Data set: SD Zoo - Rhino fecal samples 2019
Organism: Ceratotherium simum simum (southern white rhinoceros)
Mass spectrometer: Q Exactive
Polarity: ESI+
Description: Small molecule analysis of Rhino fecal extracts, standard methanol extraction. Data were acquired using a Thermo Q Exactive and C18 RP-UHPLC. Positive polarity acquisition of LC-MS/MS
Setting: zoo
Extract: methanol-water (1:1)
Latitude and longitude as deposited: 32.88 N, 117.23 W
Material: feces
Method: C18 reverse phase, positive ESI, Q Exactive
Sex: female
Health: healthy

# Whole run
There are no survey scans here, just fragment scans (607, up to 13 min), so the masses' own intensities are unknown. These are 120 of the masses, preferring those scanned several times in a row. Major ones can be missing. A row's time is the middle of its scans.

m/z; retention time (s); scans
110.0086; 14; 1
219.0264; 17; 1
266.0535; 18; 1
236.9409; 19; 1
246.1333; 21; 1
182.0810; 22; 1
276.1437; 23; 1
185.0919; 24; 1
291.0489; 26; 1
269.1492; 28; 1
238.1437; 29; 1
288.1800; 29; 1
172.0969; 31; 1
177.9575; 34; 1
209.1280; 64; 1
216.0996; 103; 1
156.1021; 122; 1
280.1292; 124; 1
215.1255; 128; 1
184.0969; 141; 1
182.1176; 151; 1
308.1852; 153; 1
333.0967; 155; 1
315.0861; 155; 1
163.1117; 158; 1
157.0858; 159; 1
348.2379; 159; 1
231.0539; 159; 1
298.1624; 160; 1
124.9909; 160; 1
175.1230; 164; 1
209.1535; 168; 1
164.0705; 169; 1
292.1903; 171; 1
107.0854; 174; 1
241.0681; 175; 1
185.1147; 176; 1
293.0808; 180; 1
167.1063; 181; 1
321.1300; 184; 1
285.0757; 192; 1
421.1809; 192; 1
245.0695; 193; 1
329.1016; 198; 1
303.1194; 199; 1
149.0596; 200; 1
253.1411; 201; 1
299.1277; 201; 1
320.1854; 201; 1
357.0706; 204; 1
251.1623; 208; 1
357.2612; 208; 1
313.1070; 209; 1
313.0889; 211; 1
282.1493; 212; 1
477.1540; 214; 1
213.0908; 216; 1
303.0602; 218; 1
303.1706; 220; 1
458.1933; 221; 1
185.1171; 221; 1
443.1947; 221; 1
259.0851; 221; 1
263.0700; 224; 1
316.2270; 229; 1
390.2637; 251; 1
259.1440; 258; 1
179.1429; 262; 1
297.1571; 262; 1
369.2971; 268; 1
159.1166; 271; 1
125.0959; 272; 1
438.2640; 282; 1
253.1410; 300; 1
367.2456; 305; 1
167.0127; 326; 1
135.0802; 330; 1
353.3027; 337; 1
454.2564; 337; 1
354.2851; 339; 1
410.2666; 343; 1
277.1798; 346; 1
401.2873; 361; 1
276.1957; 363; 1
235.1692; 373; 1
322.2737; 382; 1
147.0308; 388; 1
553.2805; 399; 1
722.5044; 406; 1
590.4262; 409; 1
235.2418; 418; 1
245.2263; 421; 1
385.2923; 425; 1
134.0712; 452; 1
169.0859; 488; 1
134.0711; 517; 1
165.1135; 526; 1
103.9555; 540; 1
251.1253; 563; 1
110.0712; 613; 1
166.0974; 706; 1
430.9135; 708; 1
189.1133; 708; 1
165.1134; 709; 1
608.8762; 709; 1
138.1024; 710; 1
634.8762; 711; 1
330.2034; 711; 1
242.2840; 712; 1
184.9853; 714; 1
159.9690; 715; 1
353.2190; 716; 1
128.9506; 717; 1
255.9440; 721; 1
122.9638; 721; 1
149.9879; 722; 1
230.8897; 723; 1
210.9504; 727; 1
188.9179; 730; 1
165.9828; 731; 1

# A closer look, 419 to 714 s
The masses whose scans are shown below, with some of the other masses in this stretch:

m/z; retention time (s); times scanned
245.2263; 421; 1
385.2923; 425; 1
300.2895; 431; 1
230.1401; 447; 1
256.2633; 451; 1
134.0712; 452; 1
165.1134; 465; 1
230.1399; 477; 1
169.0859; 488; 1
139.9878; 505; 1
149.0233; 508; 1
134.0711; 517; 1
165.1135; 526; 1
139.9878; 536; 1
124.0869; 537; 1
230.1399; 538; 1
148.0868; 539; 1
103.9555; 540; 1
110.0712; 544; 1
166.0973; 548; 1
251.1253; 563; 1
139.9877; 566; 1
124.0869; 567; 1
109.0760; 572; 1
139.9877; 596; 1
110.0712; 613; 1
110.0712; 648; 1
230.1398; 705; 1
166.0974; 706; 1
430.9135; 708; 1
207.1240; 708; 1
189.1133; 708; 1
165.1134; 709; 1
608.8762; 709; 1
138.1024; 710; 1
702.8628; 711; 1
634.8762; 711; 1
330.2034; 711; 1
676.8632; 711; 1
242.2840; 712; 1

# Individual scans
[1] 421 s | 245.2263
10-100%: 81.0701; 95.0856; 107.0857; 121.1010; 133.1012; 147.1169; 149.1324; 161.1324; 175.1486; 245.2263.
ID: Composition C18H29+; not identified further. Estimated probability 1.00.
Assigned peaks: 81.0701 = C6H9+; 95.0856 = C7H11+; 107.0857 = C8H11+; 121.1010 = C9H13+; 133.1012 = C10H13+; 147.1169 = C11H15+ loss of C7H14; 149.1324 = C11H17+ loss of C7H12; 161.1324 = C12H17+ loss of C6H12; 175.1486 = C13H19+ loss of C5H10; 245.2263 = C18H29+ (precursor)

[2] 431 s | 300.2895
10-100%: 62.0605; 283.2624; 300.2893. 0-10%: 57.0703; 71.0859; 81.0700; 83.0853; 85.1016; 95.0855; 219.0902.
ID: C18H37NO2, seen as [M+H]+. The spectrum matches Palmitoylethanolamide, CCCCCCCCCCCCCCCC(=O)NCCO (MSI level 2). The spectrum does not place double bonds or branches. Compound class: Organic acids and derivatives / Carboximidic acids and derivatives.
Assigned peaks: 57.0703 = C4H9+; 62.0605 = C2H8NO+; 71.0859 = C5H11+; 81.0700 = C6H9+; 83.0853 = C6H11+; 85.1016 = C6H13+; 95.0855 = C7H11+; 283.2624 = C18H35O2+ loss of NH3; 300.2893 = C18H38NO2+ (precursor)

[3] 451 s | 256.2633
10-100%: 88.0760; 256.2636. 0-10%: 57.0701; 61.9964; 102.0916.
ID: C16H34NO+; most likely C16H33NO as [M+H]+. No structure assigned. Estimated probability 0.92.
Assigned peaks: 57.0701 = C4H9+; 88.0760 = C4H10NO+; 102.0916 = C5H12NO+; 256.2636 = C16H34NO+ (precursor)
Candidates for C16H33NO [M+H]+, with the chance of each: 4-Dodecylmorpholine, CCCCCCCCCCCCN1CCOCC1, p=49%; Palmitamide, CCCCCCCCCCCCCCCC(N)=O, p=19%; 4-(9,9-dimethyldecyl)morpholine, CC(C)(C)CCCCCCCCN1CCOCC1, p=4%; other, p=28%

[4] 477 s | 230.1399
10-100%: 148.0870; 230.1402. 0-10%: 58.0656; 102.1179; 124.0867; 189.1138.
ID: Composition C12H16N5+; not identified further. Estimated probability 0.92.
Assigned peaks: 58.0656 = C3H8N+; 124.0867 = C6H10N3+; 148.0870 = C8H10N3+ loss of C4H6N2; 189.1138 = C10H13N4+ loss of C2H3N; 230.1402 = C12H16N5+ (precursor)

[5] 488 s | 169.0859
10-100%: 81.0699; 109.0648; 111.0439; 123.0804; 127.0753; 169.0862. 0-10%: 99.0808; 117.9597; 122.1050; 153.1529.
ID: C9H13O3+; most likely C9H12O3 as [M+H]+. No structure assigned. Estimated probability 0.87.
Assigned peaks: 81.0699 = C6H9+ loss of C3H4O3; 99.0808 = C6H11O+ loss of C3H2O2; 109.0648 = C7H9O+ loss of C2H4O2; 111.0439 = C6H7O2+ loss of C3H6O; 123.0804 = C8H11O+ loss of CH2O2; 127.0753 = C7H11O2+ loss of C2H2O; 169.0862 = C9H13O3+ (precursor)
Candidates for C9H12O3 [M+H]+, with the chance of each: 3-methyl-2-(3-oxobutyl)-2H-furan-5-one, CC(=O)CCC1OC(=O)C=C1C, p=18%; 3,5-dimethyl-5-(2-oxopropyl)furan-2-one, CC(=O)CC1(C)C=C(C)C(=O)O1, p=14%; CC(=O)CCC1=C(C)COC1=O (in silico), p=7%; CC(=O)CC1OC(=O)C(C)=C1C (in silico), p=3%; other, p=58%

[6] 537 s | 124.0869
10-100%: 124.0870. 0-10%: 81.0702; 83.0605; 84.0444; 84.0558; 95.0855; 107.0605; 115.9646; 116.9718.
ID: Composition C6H10N3+; not identified further. Estimated probability 1.00. Class: Diazines.
Assigned peaks: 83.0605 = C4H7N2+ loss of C2H3N; 84.0558 = C3H6N3+ loss of C3H4; 107.0605 = C6H7N2+ loss of NH3; 124.0870 = C6H10N3+ (precursor)

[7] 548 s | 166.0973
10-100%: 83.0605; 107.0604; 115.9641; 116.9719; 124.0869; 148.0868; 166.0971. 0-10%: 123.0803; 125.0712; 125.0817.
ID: C8H12N3O+; most likely C8H11N3O as [M+H]+. No structure assigned. Estimated probability 0.94.
Assigned peaks: 83.0605 = C4H7N2+ loss of C4H5NO; 107.0604 = C6H7N2+ loss of C2H5NO; 124.0869 = C6H10N3+ loss of C2H2O; 125.0712 = C6H9N2O+ loss of C2H3N; 148.0868 = C8H10N3+ loss of H2O; 166.0971 = C8H12N3O+ (precursor)

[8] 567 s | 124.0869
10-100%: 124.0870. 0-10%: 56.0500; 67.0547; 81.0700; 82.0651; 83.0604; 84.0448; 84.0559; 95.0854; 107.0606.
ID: Composition C6H10N3+; not identified further. Estimated probability 1.00. Class: Diazines.
Assigned peaks: 56.0500 = C3H6N+ loss of C3H4N2; 67.0547 = C5H7+ loss of CH3N3; 82.0651 = C5H8N+ loss of CH2N2; 83.0604 = C4H7N2+ loss of C2H3N; 84.0559 = C3H6N3+ loss of C3H4; 107.0606 = C6H7N2+ loss of NH3; 124.0870 = C6H10N3+ (precursor)

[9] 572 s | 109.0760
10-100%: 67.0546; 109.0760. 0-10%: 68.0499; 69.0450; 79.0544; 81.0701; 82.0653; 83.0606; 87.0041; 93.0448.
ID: Composition C6H9N2+; not identified further. Estimated probability 1.00.
Assigned peaks: 67.0546 = C5H7+ loss of CH2N2; 68.0499 = C4H6N+ loss of C2H3N; 69.0450 = C3H5N2+ loss of C3H4; 82.0653 = C5H8N+ loss of HCN; 83.0606 = C4H7N2+ loss of C2H2; 93.0448 = C5H5N2+ loss of CH4; 109.0760 = C6H9N2+ (precursor)

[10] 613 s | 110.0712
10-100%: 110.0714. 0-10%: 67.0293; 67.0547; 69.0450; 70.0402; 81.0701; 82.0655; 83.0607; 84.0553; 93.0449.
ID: Composition C5H8N3+; not identified further. Estimated probability 1.00.
Assigned peaks: 67.0293 = C3H3N2+ loss of C2H5N; 69.0450 = C3H5N2+ loss of C2H3N; 83.0607 = C4H7N2+ loss of HCN; 84.0553 = C3H6N3+ loss of C2H2; 93.0449 = C5H5N2+ loss of NH3; 110.0714 = C5H8N3+ (precursor)

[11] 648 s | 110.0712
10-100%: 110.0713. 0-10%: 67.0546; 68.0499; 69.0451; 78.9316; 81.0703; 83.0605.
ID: Composition C5H8N3+; not identified further. Estimated probability 1.00.
Assigned peaks: 68.0499 = C4H6N+ loss of CH2N2; 69.0451 = C3H5N2+ loss of C2H3N; 83.0605 = C4H7N2+ loss of HCN; 110.0713 = C5H8N3+ (precursor)

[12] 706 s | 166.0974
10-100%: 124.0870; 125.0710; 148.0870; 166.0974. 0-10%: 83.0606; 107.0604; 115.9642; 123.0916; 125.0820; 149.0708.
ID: Composition C8H12N3O+; not identified further. Estimated probability 0.99.
Assigned peaks: 83.0606 = C4H7N2+ loss of C4H5NO; 107.0604 = C6H7N2+ loss of C2H5NO; 123.0916 = C7H11N2+ loss of HNCO; 124.0870 = C6H10N3+ loss of C2H2O; 125.0710 = C6H9N2O+ loss of C2H3N; 148.0870 = C8H10N3+ loss of H2O; 149.0708 = C8H9N2O+ loss of NH3; 166.0974 = C8H12N3O+ (precursor)

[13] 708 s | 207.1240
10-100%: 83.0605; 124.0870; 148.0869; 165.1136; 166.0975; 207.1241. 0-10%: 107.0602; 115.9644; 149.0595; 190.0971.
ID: Composition C10H15N4O+; not identified further. Estimated probability 1.00.
Assigned peaks: 83.0605 = C4H7N2+; 107.0602 = C6H7N2+; 124.0870 = C6H10N3+ loss of C4H5NO; 148.0869 = C8H10N3+ loss of C2H5NO; 165.1136 = C8H13N4+ loss of C2H2O; 166.0975 = C8H12N3O+ loss of C2H3N; 190.0971 = C10H12N3O+ loss of NH3; 207.1241 = C10H15N4O+ (precursor)

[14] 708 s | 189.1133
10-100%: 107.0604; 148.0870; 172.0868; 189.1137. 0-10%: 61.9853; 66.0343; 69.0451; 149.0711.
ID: Composition C10H13N4+; not identified further. Estimated probability 0.99.
Assigned peaks: 66.0343 = C4H4N+; 69.0451 = C3H5N2+; 107.0604 = C6H7N2+ loss of C4H6N2; 148.0870 = C8H10N3+ loss of C2H3N; 172.0868 = C10H10N3+ loss of NH3; 189.1137 = C10H13N4+ (precursor)

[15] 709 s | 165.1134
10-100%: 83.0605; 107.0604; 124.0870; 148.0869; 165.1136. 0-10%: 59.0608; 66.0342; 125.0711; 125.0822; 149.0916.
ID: Composition C8H13N4+; not identified further. Estimated probability 1.00.
Assigned peaks: 59.0608 = C2H7N2+; 66.0342 = C4H4N+ loss of C4H9N3; 83.0605 = C4H7N2+ loss of C4H6N2; 107.0604 = C6H7N2+ loss of C2H6N2; 124.0870 = C6H10N3+ loss of C2H3N; 125.0822 = C5H9N4+ loss of C3H4; 148.0869 = C8H10N3+ loss of NH3; 165.1136 = C8H13N4+ (precursor)

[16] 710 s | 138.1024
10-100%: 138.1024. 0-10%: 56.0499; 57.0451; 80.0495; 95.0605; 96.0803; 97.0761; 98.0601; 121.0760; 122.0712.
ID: Composition C7H12N3+; not identified further. Estimated probability 1.00.
Assigned peaks: 56.0499 = C3H6N+ loss of C4H6N2; 57.0451 = C2H5N2+ loss of C5H7N; 80.0495 = C5H6N+ loss of C2H6N2; 95.0605 = C5H7N2+ loss of C2H5N; 96.0803 = C6H10N+ loss of CH2N2; 97.0761 = C5H9N2+ loss of C2H3N; 121.0760 = C7H9N2+ loss of NH3; 122.0712 = C6H8N3+ loss of CH4; 138.1024 = C7H12N3+ (precursor)

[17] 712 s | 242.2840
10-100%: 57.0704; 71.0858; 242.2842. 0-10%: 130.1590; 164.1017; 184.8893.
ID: Composition C16H36N+; not identified further. Estimated probability 1.00. Class: Organonitrogen compounds.
Assigned peaks: 57.0704 = C4H9+; 71.0858 = C5H11+; 130.1590 = C8H20N+; 242.2842 = C16H36N+ (precursor)

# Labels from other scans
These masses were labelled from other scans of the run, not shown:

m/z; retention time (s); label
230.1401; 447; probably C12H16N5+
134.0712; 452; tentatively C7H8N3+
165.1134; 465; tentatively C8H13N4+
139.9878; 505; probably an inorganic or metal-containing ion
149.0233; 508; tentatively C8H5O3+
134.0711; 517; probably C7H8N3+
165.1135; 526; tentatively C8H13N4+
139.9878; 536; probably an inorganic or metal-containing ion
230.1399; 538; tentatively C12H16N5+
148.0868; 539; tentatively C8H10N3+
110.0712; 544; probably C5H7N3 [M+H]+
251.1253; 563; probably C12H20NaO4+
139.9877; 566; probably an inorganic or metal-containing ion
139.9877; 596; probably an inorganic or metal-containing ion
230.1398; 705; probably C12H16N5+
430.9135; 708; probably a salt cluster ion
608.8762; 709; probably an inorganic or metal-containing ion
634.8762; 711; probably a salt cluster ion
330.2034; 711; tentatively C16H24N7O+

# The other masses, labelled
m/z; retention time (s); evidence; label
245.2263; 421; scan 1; C18H29+
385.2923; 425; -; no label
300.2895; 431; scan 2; putatively Palmitoylethanolamide or an isomer, C18H37NO2 [M+H]+
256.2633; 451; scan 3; probably C16H33NO [M+H]+
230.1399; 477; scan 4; C12H16N5+
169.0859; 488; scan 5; probably C9H12O3 [M+H]+
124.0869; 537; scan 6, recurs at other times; C6H10N3+ (perhaps background, or a peak's tail)
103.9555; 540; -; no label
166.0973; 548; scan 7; probably C8H11N3O [M+H]+
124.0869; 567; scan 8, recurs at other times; C6H10N3+ (perhaps background, or a peak's tail)
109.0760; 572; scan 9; C6H9N2+
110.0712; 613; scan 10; C5H8N3+
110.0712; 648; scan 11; C5H8N3+
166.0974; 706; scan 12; C8H12N3O+
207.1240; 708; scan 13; C10H15N4O+
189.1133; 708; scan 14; C10H13N4+
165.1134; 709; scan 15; C8H13N4+
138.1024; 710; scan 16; C7H12N3+
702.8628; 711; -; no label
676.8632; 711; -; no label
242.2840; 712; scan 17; C16H36N+